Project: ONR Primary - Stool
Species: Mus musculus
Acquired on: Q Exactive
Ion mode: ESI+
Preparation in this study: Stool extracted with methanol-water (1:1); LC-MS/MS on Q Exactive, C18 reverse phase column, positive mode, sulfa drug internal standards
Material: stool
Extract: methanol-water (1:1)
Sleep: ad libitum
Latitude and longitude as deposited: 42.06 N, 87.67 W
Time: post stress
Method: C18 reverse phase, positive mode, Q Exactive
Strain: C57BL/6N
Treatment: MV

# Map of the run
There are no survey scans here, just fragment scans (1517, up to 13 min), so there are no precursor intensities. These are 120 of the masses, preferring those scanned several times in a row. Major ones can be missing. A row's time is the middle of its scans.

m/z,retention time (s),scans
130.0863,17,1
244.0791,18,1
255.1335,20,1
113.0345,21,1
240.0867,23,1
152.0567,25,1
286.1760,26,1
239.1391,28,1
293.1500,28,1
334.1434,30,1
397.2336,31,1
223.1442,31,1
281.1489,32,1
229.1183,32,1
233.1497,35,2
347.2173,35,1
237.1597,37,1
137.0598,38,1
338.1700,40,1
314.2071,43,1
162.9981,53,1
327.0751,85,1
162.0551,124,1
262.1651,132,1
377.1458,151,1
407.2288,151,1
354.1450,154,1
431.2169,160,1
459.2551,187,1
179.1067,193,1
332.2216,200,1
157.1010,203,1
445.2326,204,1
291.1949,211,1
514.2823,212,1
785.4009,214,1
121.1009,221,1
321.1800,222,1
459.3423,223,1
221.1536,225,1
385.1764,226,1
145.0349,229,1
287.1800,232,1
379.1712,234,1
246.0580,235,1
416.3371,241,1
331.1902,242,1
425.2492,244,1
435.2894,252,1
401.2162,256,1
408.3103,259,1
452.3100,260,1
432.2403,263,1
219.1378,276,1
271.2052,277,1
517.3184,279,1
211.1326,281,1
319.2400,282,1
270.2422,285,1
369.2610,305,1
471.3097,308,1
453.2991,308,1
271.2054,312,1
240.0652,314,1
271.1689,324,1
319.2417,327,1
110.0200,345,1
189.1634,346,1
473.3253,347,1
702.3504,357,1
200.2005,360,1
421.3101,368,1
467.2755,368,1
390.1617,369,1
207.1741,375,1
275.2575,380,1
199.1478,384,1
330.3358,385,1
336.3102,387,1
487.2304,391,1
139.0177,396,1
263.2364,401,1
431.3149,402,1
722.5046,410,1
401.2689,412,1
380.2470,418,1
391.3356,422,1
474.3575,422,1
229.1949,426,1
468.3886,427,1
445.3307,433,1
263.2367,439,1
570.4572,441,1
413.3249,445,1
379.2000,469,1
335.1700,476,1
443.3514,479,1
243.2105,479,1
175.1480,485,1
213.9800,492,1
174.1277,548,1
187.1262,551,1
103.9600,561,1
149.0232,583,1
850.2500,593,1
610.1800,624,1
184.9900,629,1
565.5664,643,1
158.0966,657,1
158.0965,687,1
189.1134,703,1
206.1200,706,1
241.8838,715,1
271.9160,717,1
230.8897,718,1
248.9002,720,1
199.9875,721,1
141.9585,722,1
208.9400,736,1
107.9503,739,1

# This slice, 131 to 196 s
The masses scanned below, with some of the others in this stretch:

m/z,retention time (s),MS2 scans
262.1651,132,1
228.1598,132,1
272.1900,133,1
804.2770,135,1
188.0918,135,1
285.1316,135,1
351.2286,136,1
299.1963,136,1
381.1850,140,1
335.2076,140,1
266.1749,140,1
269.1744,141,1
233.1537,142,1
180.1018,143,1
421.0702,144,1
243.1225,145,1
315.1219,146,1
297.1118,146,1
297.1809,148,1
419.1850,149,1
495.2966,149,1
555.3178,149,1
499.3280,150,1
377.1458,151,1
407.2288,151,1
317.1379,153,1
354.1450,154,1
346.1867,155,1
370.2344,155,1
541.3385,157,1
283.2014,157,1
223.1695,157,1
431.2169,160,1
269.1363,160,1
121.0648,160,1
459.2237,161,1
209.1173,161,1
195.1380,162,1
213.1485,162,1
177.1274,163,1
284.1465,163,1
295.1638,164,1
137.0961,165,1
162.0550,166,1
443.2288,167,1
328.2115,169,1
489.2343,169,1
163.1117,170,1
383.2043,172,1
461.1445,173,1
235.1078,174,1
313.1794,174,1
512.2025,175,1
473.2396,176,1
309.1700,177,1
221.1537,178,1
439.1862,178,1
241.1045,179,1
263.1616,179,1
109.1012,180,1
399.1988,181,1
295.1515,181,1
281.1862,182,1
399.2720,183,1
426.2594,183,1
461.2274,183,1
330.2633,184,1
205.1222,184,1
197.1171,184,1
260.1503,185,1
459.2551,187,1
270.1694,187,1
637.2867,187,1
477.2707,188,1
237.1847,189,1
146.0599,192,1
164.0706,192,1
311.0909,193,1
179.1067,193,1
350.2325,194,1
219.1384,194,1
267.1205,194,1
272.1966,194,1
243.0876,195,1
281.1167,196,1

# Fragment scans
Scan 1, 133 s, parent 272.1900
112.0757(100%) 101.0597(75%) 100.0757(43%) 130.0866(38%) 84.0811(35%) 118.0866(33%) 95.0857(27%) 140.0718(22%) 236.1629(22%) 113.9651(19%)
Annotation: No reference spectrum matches. No formula scored well. Fragments with one fitting formula: 95.0857 C7H11+, 84.0811 C5H10N+. Often a marker: 84.0811 (lysine or pipecolate immonium); isomers are possible.

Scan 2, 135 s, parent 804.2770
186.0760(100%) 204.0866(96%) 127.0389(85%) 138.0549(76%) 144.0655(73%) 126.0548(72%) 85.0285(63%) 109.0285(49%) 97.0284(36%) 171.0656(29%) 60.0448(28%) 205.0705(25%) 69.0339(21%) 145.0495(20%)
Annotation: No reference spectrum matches. No formula scored well. Fragments with one fitting formula: 144.0655 C6H10NO3+, 138.0549 C7H8NO2+, 127.0389 C6H7O3+, 126.0548 C6H8NO2+, 109.0285 C6H5O2+, 97.0284 C5H5O2+, 85.0285 C4H5O2+, 69.0339 C4H5O+, 60.0448 C2H6NO+.

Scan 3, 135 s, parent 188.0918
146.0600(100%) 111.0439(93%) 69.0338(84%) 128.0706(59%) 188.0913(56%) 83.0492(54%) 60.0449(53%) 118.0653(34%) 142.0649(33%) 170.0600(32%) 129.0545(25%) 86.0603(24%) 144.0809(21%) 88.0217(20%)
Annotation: The ion is C8H14NO4+.
Peak formulas, by exact mass: 188.0913 = C8H14NO4+ precursor; 129.0545 = C6H9O3+ (loss of C2H5NO); 128.0706 = C6H10NO2+ (loss of C2H4O2); 111.0439 = C6H7O2+ (loss of C2H7NO2); 86.0603 = C4H8NO+; 83.0492 = C5H7O+; 69.0338 = C4H5O+; 60.0449 = C2H6NO+

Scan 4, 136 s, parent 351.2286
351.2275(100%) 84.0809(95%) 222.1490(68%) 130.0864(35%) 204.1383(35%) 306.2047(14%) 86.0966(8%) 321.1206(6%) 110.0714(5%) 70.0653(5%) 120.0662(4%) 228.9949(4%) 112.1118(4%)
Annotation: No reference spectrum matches. Tentative formulas, best first: C19H31N2O4+, score 0.34. Fragments with one fitting formula: 130.0864 C6H12NO2+, 86.0966 C5H12N+, 84.0809 C5H10N+, 70.0653 C4H8N+. Often a marker: 84.0809 (lysine or pipecolate immonium); isomers are possible.

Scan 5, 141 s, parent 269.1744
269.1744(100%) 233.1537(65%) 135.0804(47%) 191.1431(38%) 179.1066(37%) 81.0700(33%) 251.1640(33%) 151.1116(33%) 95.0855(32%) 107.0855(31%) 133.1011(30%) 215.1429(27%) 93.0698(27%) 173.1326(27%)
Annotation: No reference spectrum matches. No formula scored well. Mass differences fit H2O to 251.1640, 2 H2O to 233.1537, 3 H2O to 215.1429. Fragments with one fitting formula: 151.1116 C10H15O+, 135.0804 C9H11O+, 133.1011 C10H13+, 107.0855 C8H11+, 95.0855 C7H11+, 93.0698 C7H9+, 81.0700 C6H9+.

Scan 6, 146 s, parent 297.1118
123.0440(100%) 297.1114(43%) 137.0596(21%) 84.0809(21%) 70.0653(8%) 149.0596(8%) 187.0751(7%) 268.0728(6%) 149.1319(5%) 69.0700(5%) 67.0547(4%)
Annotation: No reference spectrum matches. No formula scored well. Fragments with one fitting formula: 123.0440 C7H7O2+, 84.0809 C5H10N+, 70.0653 C4H8N+. Often a marker: 84.0809 (lysine or pipecolate immonium); isomers are possible.

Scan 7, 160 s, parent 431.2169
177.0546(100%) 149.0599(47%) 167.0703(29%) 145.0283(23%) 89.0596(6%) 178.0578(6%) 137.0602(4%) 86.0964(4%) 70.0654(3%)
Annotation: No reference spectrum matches. Tentative formulas, best first: C23H31N2O6+, score 0.77. Assuming C23H31N2O6+: peaks explained: 177.0546 C10H9O3+, 167.0703 C9H11O3+, 149.0599 C9H9O2+, 145.0283 C9H5O2+, 137.0602 C8H9O2+.

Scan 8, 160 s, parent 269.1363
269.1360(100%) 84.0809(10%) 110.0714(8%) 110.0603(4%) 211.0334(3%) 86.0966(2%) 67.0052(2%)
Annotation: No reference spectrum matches. No formula scored well. Fragments with one fitting formula: 110.0714 C5H8N3+, 110.0603 C6H8NO+, 86.0966 C5H12N+, 84.0809 C5H10N+. Often a marker: 110.0714 (histidine immonium), 86.0966 (leucine or isoleucine immonium), 84.0809 (lysine or pipecolate immonium); isomers are possible.

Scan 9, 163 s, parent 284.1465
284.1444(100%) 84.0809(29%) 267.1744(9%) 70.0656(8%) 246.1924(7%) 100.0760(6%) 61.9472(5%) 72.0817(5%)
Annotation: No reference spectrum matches. No formula scored well. Fragments with one fitting formula: 100.0760 C5H10NO+, 84.0809 C5H10N+, 70.0656 C4H8N+. Often a marker: 84.0809 (lysine or pipecolate immonium), 70.0656 (proline immonium); isomers are possible.

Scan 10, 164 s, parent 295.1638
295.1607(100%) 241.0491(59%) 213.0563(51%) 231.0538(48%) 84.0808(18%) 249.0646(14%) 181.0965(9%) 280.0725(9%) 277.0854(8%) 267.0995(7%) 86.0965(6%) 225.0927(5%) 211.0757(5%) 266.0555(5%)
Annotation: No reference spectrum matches. No formula scored well. Fragments with one fitting formula: 86.0965 C5H12N+, 84.0808 C5H10N+. Often a marker: 84.0808 (lysine or pipecolate immonium); isomers are possible.

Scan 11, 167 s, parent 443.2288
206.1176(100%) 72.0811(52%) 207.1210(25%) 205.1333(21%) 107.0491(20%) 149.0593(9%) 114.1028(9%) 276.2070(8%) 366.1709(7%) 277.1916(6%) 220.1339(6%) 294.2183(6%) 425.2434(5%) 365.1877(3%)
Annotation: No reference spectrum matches. Tentative formulas, best first: C23H31N4O5+, score 0.37. Fragments with one fitting formula: 107.0491 C7H7O+, 72.0811 C4H10N+.

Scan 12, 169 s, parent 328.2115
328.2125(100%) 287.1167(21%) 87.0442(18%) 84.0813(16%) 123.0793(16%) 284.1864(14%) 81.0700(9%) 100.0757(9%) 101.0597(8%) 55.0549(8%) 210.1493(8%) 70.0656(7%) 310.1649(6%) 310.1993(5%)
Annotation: Tentative composition C17H30NO5+.
Peak formulas, by exact mass: 328.2125 = C17H30NO5+ precursor; 284.1864 = C15H26NO4+ (loss of C2H4O); 210.1493 = C12H20NO2+; 101.0597 = C5H9O2+; 100.0757 = C5H10NO+; 87.0442 = C4H7O2+; 84.0813 = C5H10N+; 81.0700 = C6H9+; 70.0656 = C4H8N+; 55.0549 = C4H7+

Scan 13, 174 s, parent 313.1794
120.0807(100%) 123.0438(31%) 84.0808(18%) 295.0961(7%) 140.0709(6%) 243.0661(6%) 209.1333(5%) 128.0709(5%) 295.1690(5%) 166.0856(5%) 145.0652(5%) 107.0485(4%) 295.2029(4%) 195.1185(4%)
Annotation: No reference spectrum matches. No formula scored well. Fragments with one fitting formula: 123.0438 C7H7O2+, 120.0807 C8H10N+, 84.0808 C5H10N+. Often a marker: 120.0807 (phenylalanine immonium), 84.0808 (lysine or pipecolate immonium); isomers are possible.

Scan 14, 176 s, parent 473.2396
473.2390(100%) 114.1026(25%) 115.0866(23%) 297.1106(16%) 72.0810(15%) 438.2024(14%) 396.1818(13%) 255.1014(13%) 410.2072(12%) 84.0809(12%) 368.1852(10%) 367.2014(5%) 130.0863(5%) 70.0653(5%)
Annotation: Likely formula C24H32N4O6 ([M+H]+, ion C24H33N4O6+). This scan alone may not settle the call.
Peak formulas, by exact mass: 473.2390 = C24H33N4O6+ precursor; 438.2024 = C24H28N3O5+ (loss of H2O + NH3); 410.2072 = C23H28N3O4+ (loss of CH5NO2); 396.1818 = C23H26NO5+ (loss of CH7N3O); 368.1852 = C22H26NO4+; 367.2014 = C22H27N2O3+; 297.1106 = C16H15N3O3+•; 255.1014 = C16H15O3+; 130.0863 = C6H12NO2+; 115.0866 = C5H11N2O+; 114.1026 = C5H12N3+; 84.0809 = C5H10N+; 72.0810 = C4H10N+; 70.0653 = C4H8N+

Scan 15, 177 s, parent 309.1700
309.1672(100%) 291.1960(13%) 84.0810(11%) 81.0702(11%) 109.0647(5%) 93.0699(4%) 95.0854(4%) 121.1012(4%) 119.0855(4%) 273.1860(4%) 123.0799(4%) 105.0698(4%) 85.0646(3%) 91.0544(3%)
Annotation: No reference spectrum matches. No formula scored well. Fragments with one fitting formula: 121.1012 C9H13+, 119.0855 C9H11+, 109.0647 C7H9O+, 105.0698 C8H9+, 95.0854 C7H11+, 93.0699 C7H9+, 91.0544 C7H7+, 84.0810 C5H10N+, 81.0702 C6H9+. Often a marker: 91.0544 (benzyl or tropylium), 84.0810 (lysine or pipecolate immonium); isomers are possible.

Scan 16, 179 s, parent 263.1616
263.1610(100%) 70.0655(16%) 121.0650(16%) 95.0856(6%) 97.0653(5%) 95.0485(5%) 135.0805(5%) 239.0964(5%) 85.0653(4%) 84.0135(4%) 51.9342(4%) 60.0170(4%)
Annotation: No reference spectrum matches. No formula scored well. Fragments with one fitting formula: 97.0653 C6H9O+, 95.0856 C7H11+, 85.0653 C5H9O+, 70.0655 C4H8N+. Often a marker: 70.0655 (proline immonium); isomers are possible.

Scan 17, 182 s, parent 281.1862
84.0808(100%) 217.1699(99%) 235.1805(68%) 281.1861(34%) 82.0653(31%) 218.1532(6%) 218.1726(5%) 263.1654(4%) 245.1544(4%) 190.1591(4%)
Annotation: Tentative composition C15H25N2O3+.
Peak formulas, by exact mass: 281.1861 = C15H25N2O3+ precursor; 235.1805 = C14H23N2O+ (loss of CH2O2); 218.1532 = C14H20NO+ (loss of CH5NO2); 217.1699 = C14H21N2+ (loss of CH2O2 + H2O); 84.0808 = C5H10N+; 82.0653 = C5H8N+

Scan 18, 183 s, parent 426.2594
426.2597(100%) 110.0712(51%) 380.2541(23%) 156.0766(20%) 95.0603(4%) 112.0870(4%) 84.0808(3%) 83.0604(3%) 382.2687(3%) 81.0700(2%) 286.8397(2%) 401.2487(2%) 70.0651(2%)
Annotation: Likely formula C21H35N3O6 ([M+H]+, ion C21H36N3O6+). This scan alone may not settle the call.
Peak formulas, by exact mass: 426.2597 = C21H36N3O6+ precursor; 382.2687 = C20H36N3O4+ (loss of CO2); 380.2541 = C20H34N3O4+ (loss of CH2O2); 156.0766 = C6H10N3O2+; 112.0870 = C5H10N3+; 110.0712 = C5H8N3+; 95.0603 = C5H7N2+; 84.0808 = C5H10N+; 83.0604 = C4H7N2+; 81.0700 = C6H9+

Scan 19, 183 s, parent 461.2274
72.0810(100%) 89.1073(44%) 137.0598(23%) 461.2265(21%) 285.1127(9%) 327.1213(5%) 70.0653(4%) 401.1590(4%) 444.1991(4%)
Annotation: Tentative composition C24H33N2O7+. Another ion of the same compound would help confirm this.
Peak formulas, by exact mass: 461.2265 = C24H33N2O7+ precursor; 327.1213 = C19H19O5+; 285.1127 = C17H17O4+; 137.0598 = C8H9O2+; 89.1073 = C4H13N2+; 72.0810 = C4H10N+; 70.0653 = C4H8N+

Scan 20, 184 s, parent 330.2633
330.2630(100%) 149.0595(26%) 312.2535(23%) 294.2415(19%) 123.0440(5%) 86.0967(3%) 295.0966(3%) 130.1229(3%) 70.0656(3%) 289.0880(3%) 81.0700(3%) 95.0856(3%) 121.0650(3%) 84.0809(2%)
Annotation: Likely formula C18H35NO4 ([M+H]+, ion C18H36NO4+).
Structure candidates for C18H35NO4 [M+H]+, most likely first: CC1NC(CCCCCCCCCC(O)CC(=O)O)CCC1O (0.06); CC(O)C1CCC(CCCCCCCCCC(O)CC(=O)O)N1 (0.04); none of these (0.90)
Peak formulas, by exact mass: 330.2630 = C18H36NO4+ precursor; 312.2535 = C18H34NO3+ (loss of H2O); 294.2415 = C18H32NO2+ (loss of 2 H2O); 149.0595 = C9H9O2+; 130.1229 = C7H16NO+; 123.0440 = C7H7O2+; 121.0650 = C8H9O+; 95.0856 = C7H11+; 86.0967 = C5H12N+; 84.0809 = C5H10N+; 81.0700 = C6H9+; 70.0656 = C4H8N+

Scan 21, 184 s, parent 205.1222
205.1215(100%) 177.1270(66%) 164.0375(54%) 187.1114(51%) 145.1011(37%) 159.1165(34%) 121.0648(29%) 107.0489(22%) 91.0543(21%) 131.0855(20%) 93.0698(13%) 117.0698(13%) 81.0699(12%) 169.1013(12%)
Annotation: The ion is C13H17O2+.
Peak formulas, by exact mass: 205.1215 = C13H17O2+ precursor; 187.1114 = C13H15O+ (loss of H2O); 177.1270 = C12H17O+ (loss of CO); 169.1013 = C13H13+ (loss of 2 H2O); 159.1165 = C12H15+ (loss of CH2O2); 145.1011 = C11H13+ (loss of C2H4O2); 131.0855 = C10H11+ (loss of C3H6O2); 121.0648 = C8H9O+ (loss of C5H8O); 117.0698 = C9H9+ (loss of C4H8O2); 107.0489 = C7H7O+ (loss of C6H10O); 93.0698 = C7H9+; 91.0543 = C7H7+; 81.0699 = C6H9+

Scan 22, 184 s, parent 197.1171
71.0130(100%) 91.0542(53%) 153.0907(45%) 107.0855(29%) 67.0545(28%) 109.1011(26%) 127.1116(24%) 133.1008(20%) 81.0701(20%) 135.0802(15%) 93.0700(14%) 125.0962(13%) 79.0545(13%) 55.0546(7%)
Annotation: The ion is C11H17O3+.
Peak formulas, by exact mass: 153.0907 = C9H13O2+ (loss of C2H4O); 135.0802 = C9H11O+ (loss of C2H6O2); 133.1008 = C10H13+ (loss of CH2O2 + H2O); 127.1116 = C8H15O+ (loss of C3H2O2); 125.0962 = C8H13O+ (loss of C3H4O2); 109.1011 = C8H13+ (loss of C3H4O3); 107.0855 = C8H11+ (loss of C3H6O3); 93.0700 = C7H9+; 91.0542 = C7H7+; 81.0701 = C6H9+; 79.0545 = C6H7+; 71.0130 = C3H3O2+; 67.0545 = C5H7+; 55.0546 = C4H7+

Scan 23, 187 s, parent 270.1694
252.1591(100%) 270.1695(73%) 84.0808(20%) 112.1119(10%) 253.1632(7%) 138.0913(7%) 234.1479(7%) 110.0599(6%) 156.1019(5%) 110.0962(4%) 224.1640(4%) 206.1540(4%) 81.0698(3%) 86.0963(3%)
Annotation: The ion is C14H24NO4+.
Structure candidates for C14H23NO4 [M+H]+, most likely first: O=C(O)CCCCCCCC(=O)C=CC=NCCO (0.14); CCCCCCCC(O)=C1C(=O)C(CCO)N=C1O (in silico) (0.03); none of these (0.83)
Peak formulas, by exact mass: 270.1695 = C14H24NO4+ precursor; 252.1591 = C14H22NO3+ (loss of H2O); 234.1479 = C14H20NO2+ (loss of 2 H2O); 224.1640 = C13H22NO2+ (loss of CH2O2); 206.1540 = C13H20NO+ (loss of CH2O2 + H2O); 156.1019 = C8H14NO2+; 138.0913 = C8H12NO+; 112.1119 = C7H14N+; 110.0962 = C7H12N+; 110.0599 = C6H8NO+; 84.0808 = C5H10N+

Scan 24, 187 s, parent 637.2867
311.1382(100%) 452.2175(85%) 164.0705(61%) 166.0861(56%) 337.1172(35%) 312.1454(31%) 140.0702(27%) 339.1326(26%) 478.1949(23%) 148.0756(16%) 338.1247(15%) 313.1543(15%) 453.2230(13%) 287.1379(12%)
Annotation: Likely formula C33H40N4O9 ([M+H]+, ion C33H41N4O9+).
Structure candidates for C33H40N4O9 [M+H]+, most likely first: CC1=C(CCC(=O)O)C(=Cc2[nH]c(CC3NC(=O)C(C(O)CO)=C3C)c(C)c2CCC(=O)O)N=C1C=C1NC(=O)C(C)=C1CCO (in silico) (0.06); Cc1c(C=O)[nH]c(Cc2[nH]c3c(c2C)C(=O)C(C(=O)O)C3c2[nH]c(CC3NC(=O)C(CO)C3C)c(C)c2CCC(=O)O)c1CCO (in silico) (0.04); none of these (0.90)
Peak formulas, by exact mass: 452.2175 = C25H30N3O5+; 339.1326 = C19H19N2O4+; 338.1247 = C16H20NO7+; 337.1172 = C19H17N2O4+; 313.1543 = C18H21N2O3+; 312.1454 = C15H22NO6+; 311.1382 = C18H19N2O3+; 287.1379 = C16H19N2O3+; 166.0861 = C9H12NO2+; 164.0705 = C9H10NO2+; 148.0756 = C9H10NO+; 140.0702 = C7H10NO2+

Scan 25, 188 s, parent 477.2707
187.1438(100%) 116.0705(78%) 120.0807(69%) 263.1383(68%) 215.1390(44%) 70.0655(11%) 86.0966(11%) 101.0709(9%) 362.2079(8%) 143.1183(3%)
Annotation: Likely formula C24H36N4O6 ([M+H]+, ion C24H37N4O6+).
Structure candidates for C24H36N4O6 [M+H]+, most likely first: CCC(C)C(NC(=O)C(N)C(C)O)C(=O)NC(Cc1ccccc1)C(=O)N1CCCC1C(=O)O (in silico) (0.19); CC(C)CC(NC(=O)C(N)C(C)O)C(=O)NC(Cc1ccccc1)C(=O)N1CCCC1C(=O)O (in silico) (0.03); none of these (0.78)
Peak formulas, by exact mass: 362.2079 = C19H28N3O4+; 263.1383 = C14H19N2O3+; 215.1390 = C10H19N2O3+; 187.1438 = C9H19N2O2+; 120.0807 = C8H10N+; 116.0705 = C5H10NO2+; 101.0709 = C4H9N2O+; 86.0966 = C5H12N+; 70.0655 = C4H8N+

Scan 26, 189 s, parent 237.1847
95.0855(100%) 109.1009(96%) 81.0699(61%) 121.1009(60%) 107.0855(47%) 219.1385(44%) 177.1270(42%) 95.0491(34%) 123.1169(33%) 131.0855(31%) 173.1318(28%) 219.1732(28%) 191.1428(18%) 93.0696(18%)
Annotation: Likely formula C15H24O2 ([M+H]+, ion C15H25O2+).
Peak formulas, by exact mass: 191.1428 = C13H19O+ (loss of C2H6O); 177.1270 = C12H17O+ (loss of C3H8O); 173.1318 = C13H17+; 123.1169 = C9H15+; 121.1009 = C9H13+; 109.1009 = C8H13+; 107.0855 = C8H11+; 95.0855 = C7H11+; 95.0491 = C6H7O+; 93.0696 = C7H9+; 81.0699 = C6H9+

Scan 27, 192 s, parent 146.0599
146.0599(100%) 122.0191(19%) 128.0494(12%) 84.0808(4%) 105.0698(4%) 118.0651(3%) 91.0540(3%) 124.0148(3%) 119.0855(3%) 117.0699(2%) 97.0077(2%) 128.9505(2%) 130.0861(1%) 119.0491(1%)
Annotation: The ion is C9H8NO+.

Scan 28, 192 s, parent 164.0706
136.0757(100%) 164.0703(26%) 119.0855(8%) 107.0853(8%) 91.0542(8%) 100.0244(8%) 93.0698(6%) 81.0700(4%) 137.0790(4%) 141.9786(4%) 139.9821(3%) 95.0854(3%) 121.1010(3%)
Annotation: The ion is C9H10NO2+.
Structure candidates for C9H11NO3 [M+H-H2O]+, most likely first: Tyrosine, NC(Cc1ccc(O)cc1)C(=O)O (0.15); 2-(2-imino-6-oxocyclohexylidene)propanoic acid, CC(C(=O)O)=C1C(=N)CCCC1=O (0.05); CC(=O)c1c(CO)cnc(C)c1O (0.04); 3-Hydroxyphenylalanine, NC(Cc1cccc(O)c1)C(=O)O (0.03); none of these (0.73)
Peak formulas, by exact mass: 164.0703 = C9H10NO2+ precursor; 136.0757 = C8H10NO+ (loss of CO); 93.0698 = C7H9+ (loss of C2HNO2); 91.0542 = C7H7+ (loss of C2H3NO2)

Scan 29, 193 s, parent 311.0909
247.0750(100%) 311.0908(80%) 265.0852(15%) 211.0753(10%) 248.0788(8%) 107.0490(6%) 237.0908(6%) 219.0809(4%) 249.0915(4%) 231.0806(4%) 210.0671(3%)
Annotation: Likely formula C18H14O5 ([M+H]+, ion C18H15O5+).
Peak formulas, by exact mass: 311.0908 = C18H15O5+ precursor; 265.0852 = C17H13O3+ (loss of CH2O2); 249.0915 = C17H13O2+ (loss of CH2O3); 247.0750 = C17H11O2+ (loss of CH2O2 + H2O); 237.0908 = C16H13O2+ (loss of C2H2O3); 231.0806 = C17H11O+ (loss of CH4O4); 219.0809 = C16H11O+ (loss of C2H4O4); 211.0753 = C14H11O2+; 107.0490 = C7H7O+

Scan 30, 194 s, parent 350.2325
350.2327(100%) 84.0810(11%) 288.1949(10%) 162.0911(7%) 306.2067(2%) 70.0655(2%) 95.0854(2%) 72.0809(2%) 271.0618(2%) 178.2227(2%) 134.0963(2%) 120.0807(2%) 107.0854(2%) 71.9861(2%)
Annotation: Tentative composition C20H32NO4+.
Peak formulas, by exact mass: 350.2327 = C20H32NO4+ precursor; 306.2067 = C18H28NO3+ (loss of C2H4O); 288.1949 = C18H26NO2+ (loss of C2H6O2); 162.0911 = C10H12NO+; 134.0963 = C9H12N+; 120.0807 = C8H10N+; 107.0854 = C8H11+; 95.0854 = C7H11+; 84.0810 = C5H10N+; 72.0809 = C4H10N+; 70.0655 = C4H8N+

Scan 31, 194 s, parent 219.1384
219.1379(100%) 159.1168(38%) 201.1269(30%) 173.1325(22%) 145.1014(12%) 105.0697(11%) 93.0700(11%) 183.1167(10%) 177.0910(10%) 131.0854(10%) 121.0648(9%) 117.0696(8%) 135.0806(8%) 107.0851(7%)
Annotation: The ion is C14H19O2+.
Peak formulas, by exact mass: 219.1379 = C14H19O2+ precursor; 201.1269 = C14H17O+ (loss of H2O); 183.1167 = C14H15+ (loss of 2 H2O); 177.0910 = C11H13O2+ (loss of C3H6); 173.1325 = C13H17+ (loss of CH2O2); 159.1168 = C12H15+ (loss of C2H4O2); 145.1014 = C11H13+ (loss of C3H6O2); 135.0806 = C9H11O+ (loss of C5H8O); 131.0854 = C10H11+ (loss of C4H8O2); 121.0648 = C8H9O+ (loss of C6H10O); 117.0696 = C9H9+; 107.0851 = C8H11+; 105.0697 = C8H9+; 93.0700 = C7H9+

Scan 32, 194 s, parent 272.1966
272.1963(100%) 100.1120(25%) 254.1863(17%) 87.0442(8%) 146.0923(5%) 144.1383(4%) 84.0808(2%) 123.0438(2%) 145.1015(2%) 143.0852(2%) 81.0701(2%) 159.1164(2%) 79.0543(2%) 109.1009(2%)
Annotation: Tentative composition C13H26N3O3+.
Peak formulas, by exact mass: 272.1963 = C13H26N3O3+ precursor; 254.1863 = C13H24N3O2+ (loss of H2O); 159.1164 = C12H15+; 146.0923 = C5H12N3O2+; 145.1015 = C11H13+; 144.1383 = C8H18NO+; 143.0852 = C11H11+; 123.0438 = C7H7O2+; 109.1009 = C8H13+; 100.1120 = C6H14N+; 87.0442 = C4H7O2+; 84.0808 = C5H10N+; 81.0701 = C6H9+; 79.0543 = C6H7+

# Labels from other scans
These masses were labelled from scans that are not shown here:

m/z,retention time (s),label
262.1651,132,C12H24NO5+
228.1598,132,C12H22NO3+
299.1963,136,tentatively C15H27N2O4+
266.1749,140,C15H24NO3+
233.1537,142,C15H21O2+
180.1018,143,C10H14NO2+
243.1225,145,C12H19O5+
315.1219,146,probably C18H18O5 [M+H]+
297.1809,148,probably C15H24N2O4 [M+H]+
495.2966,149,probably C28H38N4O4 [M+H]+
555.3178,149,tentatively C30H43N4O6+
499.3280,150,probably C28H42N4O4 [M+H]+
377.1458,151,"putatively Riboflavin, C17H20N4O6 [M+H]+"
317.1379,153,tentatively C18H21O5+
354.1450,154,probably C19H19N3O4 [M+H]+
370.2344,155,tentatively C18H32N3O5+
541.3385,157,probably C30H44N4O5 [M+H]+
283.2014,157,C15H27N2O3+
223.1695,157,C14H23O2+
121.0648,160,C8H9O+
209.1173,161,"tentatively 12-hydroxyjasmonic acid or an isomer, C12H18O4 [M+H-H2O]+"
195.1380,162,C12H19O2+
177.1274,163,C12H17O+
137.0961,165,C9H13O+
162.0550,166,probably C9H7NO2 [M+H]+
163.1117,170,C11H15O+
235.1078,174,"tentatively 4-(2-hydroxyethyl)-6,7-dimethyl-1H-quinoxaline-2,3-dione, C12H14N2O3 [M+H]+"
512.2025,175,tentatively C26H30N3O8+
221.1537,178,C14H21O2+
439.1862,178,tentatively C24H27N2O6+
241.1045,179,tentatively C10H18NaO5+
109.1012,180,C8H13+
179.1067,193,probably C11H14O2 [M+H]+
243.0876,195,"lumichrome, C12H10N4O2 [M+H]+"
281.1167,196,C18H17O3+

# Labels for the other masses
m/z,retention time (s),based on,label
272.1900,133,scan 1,unknown
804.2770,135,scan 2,unknown
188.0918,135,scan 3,C8H14NO4+
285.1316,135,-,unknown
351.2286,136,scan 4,unknown
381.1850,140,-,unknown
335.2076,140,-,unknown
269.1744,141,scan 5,unknown
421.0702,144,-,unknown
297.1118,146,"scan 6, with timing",probably [M+H-H2O]+ of the molecule that gives 315.1219 (C18H18O5)
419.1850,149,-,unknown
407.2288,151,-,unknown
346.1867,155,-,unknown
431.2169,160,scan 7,unknown
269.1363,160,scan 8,unknown
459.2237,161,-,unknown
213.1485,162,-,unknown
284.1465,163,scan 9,unknown
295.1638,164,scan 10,unknown
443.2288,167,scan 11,unknown
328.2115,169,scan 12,tentatively C17H30NO5+
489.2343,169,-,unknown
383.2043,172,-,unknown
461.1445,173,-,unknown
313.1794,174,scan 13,unknown
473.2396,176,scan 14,probably C24H32N4O6 [M+H]+
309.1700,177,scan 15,unknown
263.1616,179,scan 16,unknown
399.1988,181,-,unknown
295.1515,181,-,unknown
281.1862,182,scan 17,tentatively C15H25N2O3+
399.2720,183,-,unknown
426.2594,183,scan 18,probably C21H35N3O6 [M+H]+
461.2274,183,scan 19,tentatively C24H33N2O7+
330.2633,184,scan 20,probably C18H35NO4 [M+H]+
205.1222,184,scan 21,C13H17O2+
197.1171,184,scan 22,C11H17O3+
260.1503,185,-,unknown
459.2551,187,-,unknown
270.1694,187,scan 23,C14H24NO4+
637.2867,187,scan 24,probably C33H40N4O9 [M+H]+
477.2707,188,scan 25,probably C24H36N4O6 [M+H]+
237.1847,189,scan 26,probably C15H24O2 [M+H]+
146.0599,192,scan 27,probably C9H8NO+
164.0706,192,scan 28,C9H10NO2+
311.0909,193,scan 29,probably C18H14O5 [M+H]+
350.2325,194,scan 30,tentatively C20H32NO4+
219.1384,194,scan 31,C14H19O2+
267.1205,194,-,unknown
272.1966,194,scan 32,tentatively C13H26N3O3+

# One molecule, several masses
- At 146 s, 2 masses probably come from one molecule, C18H18O5: 315.1219 [M+H]+ and 297.1118 [M+H-H2O]+.